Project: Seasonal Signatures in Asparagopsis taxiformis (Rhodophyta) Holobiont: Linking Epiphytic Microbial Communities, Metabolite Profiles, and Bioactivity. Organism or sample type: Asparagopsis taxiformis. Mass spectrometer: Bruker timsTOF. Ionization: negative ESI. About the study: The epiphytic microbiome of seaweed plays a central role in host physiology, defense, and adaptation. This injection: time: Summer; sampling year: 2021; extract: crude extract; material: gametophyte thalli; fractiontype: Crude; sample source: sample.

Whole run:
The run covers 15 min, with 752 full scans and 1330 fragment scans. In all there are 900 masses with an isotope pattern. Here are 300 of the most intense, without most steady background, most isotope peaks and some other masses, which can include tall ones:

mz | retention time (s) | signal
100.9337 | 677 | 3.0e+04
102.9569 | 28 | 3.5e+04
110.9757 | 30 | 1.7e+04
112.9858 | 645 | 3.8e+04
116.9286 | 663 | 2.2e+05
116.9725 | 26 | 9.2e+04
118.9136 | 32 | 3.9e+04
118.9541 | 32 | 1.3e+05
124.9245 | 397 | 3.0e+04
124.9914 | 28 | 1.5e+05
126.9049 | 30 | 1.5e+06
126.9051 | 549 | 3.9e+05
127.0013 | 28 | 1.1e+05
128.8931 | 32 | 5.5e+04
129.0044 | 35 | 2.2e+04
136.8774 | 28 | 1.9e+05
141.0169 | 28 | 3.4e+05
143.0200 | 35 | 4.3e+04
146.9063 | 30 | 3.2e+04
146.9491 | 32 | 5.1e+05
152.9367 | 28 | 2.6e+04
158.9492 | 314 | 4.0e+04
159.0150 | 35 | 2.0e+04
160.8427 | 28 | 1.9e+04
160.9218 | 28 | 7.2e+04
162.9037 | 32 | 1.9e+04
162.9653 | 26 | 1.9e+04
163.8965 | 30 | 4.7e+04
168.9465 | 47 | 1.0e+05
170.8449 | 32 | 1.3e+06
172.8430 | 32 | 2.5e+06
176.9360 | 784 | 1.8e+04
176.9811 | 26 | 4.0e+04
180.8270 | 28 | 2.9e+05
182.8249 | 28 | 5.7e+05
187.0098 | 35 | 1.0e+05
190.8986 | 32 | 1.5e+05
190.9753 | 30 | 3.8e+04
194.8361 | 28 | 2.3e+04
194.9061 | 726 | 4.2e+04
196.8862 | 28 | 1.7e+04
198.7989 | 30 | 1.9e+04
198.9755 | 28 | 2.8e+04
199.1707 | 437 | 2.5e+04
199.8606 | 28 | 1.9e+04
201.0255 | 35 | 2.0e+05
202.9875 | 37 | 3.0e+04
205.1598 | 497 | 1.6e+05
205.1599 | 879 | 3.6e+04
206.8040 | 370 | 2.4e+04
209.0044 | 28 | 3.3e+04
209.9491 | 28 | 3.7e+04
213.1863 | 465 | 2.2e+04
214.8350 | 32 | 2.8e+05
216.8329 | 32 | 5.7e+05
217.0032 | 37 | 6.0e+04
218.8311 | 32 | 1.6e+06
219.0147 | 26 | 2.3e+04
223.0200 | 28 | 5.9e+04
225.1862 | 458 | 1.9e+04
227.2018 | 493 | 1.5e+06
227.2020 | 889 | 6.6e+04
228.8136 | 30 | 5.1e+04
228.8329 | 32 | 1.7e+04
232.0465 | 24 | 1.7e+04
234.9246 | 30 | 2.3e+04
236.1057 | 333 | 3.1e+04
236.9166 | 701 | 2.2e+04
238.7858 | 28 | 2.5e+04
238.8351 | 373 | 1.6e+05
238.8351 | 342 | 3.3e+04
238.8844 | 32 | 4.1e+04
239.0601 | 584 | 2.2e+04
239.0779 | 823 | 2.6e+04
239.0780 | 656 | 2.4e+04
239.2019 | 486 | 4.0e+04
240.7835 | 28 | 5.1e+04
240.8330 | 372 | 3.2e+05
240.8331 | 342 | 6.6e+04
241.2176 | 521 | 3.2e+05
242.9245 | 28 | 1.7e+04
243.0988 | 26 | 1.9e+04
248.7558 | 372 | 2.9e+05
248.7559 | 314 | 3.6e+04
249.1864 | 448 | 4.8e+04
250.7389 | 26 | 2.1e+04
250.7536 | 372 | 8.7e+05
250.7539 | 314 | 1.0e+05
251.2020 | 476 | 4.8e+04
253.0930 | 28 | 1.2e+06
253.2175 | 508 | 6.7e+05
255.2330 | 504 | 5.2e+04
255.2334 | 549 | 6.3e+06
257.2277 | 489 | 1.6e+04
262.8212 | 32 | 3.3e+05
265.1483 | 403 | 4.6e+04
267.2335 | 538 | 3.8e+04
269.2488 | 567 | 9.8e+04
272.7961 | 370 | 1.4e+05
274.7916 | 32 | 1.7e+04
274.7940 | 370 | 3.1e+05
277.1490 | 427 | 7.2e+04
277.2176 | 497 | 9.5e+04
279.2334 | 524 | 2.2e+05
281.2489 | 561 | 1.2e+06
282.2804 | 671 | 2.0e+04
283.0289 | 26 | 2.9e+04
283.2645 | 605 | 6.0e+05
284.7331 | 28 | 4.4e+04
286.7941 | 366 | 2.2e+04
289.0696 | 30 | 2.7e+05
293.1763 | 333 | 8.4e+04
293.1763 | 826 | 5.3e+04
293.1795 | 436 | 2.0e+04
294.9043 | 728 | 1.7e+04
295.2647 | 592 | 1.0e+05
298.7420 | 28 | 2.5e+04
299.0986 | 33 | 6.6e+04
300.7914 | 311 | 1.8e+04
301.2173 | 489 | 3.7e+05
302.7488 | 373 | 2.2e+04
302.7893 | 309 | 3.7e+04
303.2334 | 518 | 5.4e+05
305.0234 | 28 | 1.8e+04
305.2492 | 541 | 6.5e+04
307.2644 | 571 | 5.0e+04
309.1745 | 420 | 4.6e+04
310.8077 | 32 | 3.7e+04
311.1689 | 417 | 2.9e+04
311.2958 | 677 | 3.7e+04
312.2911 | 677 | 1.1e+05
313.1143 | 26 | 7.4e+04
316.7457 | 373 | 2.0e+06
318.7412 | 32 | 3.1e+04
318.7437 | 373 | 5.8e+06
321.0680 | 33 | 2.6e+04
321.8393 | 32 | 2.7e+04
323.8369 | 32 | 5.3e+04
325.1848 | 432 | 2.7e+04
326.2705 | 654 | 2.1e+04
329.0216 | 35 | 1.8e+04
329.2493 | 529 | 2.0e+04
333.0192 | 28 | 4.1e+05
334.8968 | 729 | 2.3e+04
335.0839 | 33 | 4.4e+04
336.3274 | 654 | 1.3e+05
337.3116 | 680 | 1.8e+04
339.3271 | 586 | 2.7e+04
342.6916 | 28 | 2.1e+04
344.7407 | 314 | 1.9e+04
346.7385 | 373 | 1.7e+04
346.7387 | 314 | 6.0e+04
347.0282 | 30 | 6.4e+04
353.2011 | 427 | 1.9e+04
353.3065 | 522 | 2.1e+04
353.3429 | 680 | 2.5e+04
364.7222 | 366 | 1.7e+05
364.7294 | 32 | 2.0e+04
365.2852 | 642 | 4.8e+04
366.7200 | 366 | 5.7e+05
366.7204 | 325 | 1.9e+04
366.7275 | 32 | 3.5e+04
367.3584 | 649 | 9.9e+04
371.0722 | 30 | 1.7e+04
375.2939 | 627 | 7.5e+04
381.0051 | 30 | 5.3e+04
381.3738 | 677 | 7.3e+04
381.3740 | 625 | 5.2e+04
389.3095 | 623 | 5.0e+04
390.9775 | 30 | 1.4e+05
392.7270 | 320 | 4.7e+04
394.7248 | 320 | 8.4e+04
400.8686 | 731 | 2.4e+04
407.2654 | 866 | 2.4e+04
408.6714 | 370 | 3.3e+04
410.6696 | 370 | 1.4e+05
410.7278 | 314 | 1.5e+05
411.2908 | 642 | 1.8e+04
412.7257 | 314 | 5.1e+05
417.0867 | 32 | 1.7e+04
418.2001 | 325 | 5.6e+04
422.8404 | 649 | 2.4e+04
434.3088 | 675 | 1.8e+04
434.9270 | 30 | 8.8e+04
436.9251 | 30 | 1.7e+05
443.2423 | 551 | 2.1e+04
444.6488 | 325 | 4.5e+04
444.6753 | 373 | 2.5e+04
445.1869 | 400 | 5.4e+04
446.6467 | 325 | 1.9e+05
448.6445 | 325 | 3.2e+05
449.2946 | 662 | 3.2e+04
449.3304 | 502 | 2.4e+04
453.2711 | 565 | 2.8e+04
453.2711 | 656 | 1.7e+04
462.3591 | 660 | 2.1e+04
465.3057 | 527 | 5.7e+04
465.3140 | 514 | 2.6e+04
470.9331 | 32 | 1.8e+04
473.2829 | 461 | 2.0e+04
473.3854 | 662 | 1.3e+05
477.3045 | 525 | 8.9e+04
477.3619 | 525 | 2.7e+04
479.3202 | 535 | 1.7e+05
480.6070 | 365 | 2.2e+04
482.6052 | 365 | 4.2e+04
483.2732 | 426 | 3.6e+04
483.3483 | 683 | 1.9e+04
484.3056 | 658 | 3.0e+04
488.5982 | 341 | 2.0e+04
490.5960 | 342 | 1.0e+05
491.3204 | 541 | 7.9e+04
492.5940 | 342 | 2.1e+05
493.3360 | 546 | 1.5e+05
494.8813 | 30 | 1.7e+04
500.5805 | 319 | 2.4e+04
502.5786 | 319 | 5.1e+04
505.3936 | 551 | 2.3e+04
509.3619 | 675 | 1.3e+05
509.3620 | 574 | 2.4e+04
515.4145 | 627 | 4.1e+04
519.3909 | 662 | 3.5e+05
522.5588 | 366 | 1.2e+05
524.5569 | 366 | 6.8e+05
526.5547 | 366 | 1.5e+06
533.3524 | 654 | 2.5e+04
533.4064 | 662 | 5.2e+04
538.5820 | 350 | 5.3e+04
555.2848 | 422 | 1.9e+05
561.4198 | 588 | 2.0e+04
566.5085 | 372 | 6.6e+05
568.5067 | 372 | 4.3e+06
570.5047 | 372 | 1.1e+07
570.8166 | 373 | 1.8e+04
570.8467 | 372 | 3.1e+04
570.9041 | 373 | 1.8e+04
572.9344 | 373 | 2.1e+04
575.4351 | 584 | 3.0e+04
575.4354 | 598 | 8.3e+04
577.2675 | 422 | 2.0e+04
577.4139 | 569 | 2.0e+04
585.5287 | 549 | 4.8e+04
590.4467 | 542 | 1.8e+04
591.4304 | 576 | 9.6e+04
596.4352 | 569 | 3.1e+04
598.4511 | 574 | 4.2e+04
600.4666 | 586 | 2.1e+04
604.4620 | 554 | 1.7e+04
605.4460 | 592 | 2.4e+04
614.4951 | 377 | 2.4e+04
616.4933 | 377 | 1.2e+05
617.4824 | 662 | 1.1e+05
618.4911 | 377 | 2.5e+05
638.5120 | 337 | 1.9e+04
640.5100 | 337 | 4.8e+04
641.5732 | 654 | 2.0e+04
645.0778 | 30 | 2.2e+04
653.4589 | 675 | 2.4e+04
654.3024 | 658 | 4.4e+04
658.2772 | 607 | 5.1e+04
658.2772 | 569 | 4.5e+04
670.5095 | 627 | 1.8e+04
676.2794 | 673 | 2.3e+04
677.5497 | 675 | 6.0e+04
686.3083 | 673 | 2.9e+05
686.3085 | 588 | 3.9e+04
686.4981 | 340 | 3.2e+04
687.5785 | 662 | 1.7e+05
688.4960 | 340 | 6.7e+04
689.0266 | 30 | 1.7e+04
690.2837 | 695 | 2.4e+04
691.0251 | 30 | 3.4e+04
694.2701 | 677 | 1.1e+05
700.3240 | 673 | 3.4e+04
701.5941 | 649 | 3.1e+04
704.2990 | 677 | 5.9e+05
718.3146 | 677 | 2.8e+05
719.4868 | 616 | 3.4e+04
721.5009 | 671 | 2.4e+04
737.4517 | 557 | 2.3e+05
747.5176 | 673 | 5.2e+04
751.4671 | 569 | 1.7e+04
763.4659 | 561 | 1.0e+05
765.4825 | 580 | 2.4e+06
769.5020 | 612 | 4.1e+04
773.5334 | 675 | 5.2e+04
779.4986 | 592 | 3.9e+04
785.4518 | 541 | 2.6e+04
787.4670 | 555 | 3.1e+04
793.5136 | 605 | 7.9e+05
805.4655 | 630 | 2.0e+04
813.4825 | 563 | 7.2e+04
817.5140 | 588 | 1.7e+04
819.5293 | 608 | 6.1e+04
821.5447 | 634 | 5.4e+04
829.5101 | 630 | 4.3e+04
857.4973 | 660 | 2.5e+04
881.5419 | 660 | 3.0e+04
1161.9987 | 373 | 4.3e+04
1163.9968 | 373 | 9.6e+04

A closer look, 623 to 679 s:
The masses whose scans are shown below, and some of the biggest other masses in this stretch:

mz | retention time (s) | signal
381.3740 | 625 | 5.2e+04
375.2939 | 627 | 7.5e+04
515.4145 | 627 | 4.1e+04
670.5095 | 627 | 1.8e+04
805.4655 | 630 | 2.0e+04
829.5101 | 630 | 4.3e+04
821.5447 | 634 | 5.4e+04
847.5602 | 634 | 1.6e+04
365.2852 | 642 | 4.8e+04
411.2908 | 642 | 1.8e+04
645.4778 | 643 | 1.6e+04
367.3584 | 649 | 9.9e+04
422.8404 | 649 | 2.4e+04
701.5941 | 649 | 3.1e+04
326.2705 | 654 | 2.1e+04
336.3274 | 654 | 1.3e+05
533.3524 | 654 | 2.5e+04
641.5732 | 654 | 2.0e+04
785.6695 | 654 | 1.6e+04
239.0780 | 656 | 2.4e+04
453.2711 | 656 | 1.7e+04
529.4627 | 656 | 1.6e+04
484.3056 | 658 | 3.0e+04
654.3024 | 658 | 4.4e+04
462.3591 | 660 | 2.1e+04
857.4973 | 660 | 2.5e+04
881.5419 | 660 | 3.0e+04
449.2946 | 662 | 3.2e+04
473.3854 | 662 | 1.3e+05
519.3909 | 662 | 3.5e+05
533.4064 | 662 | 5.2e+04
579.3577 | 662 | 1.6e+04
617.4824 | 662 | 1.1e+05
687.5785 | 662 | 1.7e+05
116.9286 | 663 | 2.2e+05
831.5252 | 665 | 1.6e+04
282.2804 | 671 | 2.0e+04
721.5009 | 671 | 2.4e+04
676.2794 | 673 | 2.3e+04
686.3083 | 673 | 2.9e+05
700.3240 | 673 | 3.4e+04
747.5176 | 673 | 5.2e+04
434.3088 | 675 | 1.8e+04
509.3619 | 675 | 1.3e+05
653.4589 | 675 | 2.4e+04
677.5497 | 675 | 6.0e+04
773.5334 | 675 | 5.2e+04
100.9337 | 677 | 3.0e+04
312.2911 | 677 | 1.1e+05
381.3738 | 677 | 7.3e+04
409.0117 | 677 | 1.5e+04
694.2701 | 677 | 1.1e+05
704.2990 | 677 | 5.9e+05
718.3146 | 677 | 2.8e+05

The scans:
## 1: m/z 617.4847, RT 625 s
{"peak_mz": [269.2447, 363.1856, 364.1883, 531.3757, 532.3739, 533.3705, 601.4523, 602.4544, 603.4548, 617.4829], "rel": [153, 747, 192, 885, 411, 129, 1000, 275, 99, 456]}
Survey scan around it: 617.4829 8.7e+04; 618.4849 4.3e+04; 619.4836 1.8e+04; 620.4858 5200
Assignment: Tentative formulas, best first: C44H61N2-, score 0.12. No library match.

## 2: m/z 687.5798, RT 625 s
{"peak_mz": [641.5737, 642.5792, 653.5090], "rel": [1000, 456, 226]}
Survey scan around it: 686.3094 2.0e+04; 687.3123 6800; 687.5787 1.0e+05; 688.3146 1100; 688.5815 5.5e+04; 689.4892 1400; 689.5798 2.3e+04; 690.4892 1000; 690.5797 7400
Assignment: Likely inorganic or metal-containing ion.

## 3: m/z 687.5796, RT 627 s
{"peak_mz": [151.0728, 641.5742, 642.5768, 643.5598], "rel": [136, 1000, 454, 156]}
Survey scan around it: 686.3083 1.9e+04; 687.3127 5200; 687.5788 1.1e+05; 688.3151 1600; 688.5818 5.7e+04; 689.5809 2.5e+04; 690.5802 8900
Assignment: Ion formula probably C40H79O8-. This scan alone may not settle the call.
Annotated peaks:
  641.5742 = C39H77O6- loss of CH2O2

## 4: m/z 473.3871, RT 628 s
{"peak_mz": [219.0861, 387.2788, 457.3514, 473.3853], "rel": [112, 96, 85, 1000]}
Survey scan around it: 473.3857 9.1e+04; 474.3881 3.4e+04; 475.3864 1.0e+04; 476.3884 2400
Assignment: Ion formula probably C27H53O6-. This scan alone may not settle the call.

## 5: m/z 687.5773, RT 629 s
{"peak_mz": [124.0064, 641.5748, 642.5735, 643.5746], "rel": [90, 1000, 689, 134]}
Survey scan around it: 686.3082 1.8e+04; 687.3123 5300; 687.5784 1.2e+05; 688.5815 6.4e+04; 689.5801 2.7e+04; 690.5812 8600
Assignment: Likely inorganic or metal-containing ion.

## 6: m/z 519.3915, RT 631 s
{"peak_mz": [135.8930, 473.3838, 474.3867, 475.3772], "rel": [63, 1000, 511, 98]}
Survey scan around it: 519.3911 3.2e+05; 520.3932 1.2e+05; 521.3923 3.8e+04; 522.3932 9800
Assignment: Composition C28H55O8-; not identified further. This scan alone may not settle the call.
Annotated peaks:
  473.3838 = C27H53O6- loss of CH2O2

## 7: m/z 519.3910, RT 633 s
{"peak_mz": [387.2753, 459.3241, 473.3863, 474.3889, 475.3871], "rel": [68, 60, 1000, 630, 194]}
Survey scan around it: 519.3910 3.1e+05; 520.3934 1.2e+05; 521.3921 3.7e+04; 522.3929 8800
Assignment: Composition C28H55O8-; not identified further. This scan alone may not settle the call.
Annotated peaks:
  473.3863 = C27H53O6- loss of CH2O2
  387.2753 = C21H39O6-

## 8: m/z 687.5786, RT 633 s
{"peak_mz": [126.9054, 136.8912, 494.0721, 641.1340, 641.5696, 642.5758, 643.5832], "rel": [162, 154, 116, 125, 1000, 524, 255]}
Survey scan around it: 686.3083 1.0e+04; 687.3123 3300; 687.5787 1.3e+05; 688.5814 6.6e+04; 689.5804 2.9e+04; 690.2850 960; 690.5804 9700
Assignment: Likely inorganic or metal-containing ion.

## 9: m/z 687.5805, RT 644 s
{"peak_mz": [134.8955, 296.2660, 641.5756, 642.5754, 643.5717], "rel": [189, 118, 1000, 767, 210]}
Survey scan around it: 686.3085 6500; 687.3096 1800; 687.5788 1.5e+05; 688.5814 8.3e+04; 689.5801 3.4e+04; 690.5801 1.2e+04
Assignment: Likely inorganic or metal-containing ion.

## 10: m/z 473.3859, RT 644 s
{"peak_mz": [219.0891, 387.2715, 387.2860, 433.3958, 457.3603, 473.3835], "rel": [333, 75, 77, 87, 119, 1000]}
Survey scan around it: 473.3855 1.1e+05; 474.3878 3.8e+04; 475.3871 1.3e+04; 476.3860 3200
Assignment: This mass peaks at the same time as that of scan 6, whose fragments include this mass, so it may be a piece formed before the scan. From this scan alone: Composition C27H53O6-; not identified further. This scan alone may not settle the call.

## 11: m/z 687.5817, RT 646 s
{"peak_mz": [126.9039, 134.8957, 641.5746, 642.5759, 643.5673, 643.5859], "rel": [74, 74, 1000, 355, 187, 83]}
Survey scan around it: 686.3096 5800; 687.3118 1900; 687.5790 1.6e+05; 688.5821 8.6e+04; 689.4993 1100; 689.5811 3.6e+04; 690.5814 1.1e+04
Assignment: Likely inorganic or metal-containing ion.

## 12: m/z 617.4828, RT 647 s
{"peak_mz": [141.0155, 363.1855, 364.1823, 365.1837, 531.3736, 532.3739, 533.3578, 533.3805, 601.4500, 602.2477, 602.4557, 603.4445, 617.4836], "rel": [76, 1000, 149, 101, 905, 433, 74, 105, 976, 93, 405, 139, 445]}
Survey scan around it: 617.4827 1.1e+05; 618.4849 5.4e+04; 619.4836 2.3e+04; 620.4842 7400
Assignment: Tentative formulas, best first: C35H69O6S-, score 0.08. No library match.

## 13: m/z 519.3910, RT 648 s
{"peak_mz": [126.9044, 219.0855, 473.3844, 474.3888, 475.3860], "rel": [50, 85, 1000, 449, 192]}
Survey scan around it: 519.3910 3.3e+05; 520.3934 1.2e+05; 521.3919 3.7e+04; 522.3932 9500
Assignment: Ion formula probably C28H55O8-. This scan alone may not settle the call.
Annotated peaks:
  473.3844 = C27H53O6- loss of CH2O2

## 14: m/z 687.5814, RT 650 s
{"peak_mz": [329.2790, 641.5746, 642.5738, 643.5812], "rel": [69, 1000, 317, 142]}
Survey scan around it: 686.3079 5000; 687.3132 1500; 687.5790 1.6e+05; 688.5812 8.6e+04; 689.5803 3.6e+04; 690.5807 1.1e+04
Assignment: Likely inorganic or metal-containing ion.

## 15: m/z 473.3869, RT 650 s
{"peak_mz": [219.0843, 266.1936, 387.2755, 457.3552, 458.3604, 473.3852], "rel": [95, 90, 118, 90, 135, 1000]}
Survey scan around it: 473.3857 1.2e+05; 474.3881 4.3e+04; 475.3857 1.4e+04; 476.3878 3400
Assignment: This mass peaks at the same time as that of scan 6, whose fragments include this mass, so it may be a piece formed before the scan. Without that clue: Ion formula probably C27H53O6-. This ion alone may not settle the call.
Annotated peaks:
  473.3852 = C27H53O6- precursor
  457.3552 = C26H49O6- loss of CH4
  387.2755 = C21H39O6- loss of C6H14

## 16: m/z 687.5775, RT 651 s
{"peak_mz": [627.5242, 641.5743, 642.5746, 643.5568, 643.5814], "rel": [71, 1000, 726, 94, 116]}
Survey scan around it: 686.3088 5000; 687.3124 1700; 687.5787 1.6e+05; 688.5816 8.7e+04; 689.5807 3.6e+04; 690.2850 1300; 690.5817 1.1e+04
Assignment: Likely inorganic or metal-containing ion.

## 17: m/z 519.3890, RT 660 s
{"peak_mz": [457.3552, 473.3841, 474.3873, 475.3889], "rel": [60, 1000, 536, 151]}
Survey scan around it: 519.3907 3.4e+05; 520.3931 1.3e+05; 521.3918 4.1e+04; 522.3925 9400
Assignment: Ion formula probably C28H55O8-.
Annotated peaks:
  473.3841 = C27H53O6- loss of CH2O2
  457.3552 = C26H49O6- loss of C2H6O2

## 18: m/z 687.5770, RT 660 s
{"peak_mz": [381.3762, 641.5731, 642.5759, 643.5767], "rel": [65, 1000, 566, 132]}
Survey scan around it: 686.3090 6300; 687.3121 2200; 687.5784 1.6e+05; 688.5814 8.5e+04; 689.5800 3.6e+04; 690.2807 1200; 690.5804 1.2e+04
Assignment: Likely inorganic or metal-containing ion.

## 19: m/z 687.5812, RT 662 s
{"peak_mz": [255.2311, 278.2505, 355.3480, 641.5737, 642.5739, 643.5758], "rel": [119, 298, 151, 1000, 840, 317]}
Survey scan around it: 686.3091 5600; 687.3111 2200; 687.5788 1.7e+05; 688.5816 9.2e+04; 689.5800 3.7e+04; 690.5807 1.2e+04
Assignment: Likely inorganic or metal-containing ion.

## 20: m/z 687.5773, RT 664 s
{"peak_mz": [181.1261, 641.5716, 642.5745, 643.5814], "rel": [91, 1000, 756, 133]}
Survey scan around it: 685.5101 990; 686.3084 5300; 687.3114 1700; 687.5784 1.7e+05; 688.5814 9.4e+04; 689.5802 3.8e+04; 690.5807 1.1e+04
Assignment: Likely inorganic or metal-containing ion.

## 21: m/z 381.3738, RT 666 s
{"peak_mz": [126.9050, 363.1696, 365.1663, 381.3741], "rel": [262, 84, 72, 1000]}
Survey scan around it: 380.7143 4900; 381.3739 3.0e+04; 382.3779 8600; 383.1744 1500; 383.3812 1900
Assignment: Ion formula probably C25H49O2-.

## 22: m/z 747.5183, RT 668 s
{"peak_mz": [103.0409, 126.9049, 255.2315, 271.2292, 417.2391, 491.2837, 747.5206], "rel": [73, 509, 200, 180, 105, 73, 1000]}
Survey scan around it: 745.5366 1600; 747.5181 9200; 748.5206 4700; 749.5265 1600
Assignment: Ion formula probably C40H76O10P-. This scan alone may not settle the call.

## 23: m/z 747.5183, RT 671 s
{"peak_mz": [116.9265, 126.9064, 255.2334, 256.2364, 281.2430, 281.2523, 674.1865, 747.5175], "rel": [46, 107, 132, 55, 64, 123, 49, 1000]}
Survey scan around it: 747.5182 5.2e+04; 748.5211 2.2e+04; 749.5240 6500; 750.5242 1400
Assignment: Ion formula probably C40H76O10P-. This scan alone may not settle the call.

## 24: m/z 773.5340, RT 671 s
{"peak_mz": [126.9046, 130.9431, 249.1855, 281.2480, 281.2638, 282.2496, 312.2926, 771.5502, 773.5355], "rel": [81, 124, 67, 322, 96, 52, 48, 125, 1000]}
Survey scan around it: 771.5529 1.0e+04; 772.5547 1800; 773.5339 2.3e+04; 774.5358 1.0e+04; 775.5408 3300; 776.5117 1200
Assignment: C42H78O10P-; most likely C42H79O10P as [M-H]-. No structure assigned.

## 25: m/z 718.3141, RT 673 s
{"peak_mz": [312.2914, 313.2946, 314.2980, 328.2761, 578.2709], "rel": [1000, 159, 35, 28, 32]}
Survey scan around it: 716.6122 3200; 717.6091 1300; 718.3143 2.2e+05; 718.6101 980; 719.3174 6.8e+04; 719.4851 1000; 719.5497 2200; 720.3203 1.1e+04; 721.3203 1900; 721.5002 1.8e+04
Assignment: No formula scored well. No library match.

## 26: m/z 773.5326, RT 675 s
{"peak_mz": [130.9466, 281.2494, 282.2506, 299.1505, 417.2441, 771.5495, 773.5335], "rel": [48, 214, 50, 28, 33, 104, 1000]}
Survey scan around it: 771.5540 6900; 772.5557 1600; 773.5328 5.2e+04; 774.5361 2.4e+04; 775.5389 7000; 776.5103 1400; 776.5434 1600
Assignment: C42H78O10P-; most likely C42H79O10P as [M-H]-. No structure assigned.
Annotated peaks:
  773.5335 = C42H78O10P- precursor
  417.2441 = C28H33O3-
  299.1505 = C15H23O6-
  281.2494 = C18H33O2-

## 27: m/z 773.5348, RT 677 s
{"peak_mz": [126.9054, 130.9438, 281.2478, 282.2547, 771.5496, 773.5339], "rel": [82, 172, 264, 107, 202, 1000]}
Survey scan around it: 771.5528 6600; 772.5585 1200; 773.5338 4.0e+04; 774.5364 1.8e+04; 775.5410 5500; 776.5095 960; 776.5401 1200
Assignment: C42H78O10P-; most likely C42H79O10P as [M-H]-. No structure assigned.

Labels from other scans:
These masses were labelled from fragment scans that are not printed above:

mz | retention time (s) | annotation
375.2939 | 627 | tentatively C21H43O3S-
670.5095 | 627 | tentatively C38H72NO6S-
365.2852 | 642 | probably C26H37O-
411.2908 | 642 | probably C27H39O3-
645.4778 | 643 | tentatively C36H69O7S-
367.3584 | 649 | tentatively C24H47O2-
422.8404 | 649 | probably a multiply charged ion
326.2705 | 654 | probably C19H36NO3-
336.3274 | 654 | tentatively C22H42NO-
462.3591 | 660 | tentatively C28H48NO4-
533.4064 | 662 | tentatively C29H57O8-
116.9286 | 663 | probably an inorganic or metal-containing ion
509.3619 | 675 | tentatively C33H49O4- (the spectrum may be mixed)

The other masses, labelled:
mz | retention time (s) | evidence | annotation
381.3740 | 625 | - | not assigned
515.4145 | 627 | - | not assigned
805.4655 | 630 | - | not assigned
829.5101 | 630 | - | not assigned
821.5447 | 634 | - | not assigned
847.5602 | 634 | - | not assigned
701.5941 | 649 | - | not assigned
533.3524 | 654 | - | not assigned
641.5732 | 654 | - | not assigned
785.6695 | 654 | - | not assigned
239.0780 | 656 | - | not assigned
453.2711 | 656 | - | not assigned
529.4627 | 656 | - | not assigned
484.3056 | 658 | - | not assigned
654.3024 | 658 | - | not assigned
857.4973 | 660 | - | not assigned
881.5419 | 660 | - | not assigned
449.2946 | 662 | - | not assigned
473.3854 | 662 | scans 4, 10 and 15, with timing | C27H53O6-, probably an in-source fragment of the molecule that gives 519.3909 (C28H55O8-)
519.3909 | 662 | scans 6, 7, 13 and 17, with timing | probably [M+HCOO]- of the molecule that gives 533.4064 (tentatively C27H54O6)
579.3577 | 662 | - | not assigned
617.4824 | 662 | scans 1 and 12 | not assigned
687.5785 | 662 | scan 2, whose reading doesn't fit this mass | not assigned
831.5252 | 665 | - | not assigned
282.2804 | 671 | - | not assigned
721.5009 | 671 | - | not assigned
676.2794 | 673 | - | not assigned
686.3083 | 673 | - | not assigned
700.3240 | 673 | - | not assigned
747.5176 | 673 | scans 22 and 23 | tentatively C40H76O10P-
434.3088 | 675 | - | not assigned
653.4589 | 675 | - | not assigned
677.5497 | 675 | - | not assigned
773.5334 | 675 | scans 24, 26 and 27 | probably C42H79O10P [M-H]-
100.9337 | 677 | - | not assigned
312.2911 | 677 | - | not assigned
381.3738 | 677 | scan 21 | tentatively C25H49O2-
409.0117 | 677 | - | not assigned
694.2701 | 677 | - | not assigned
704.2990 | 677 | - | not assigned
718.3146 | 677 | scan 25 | not assigned

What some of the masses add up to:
- At 662 s, 2 masses probably come from one molecule, C27H54O6: 533.4064 [M+CH3COO]- and 519.3909 [M+HCOO]-.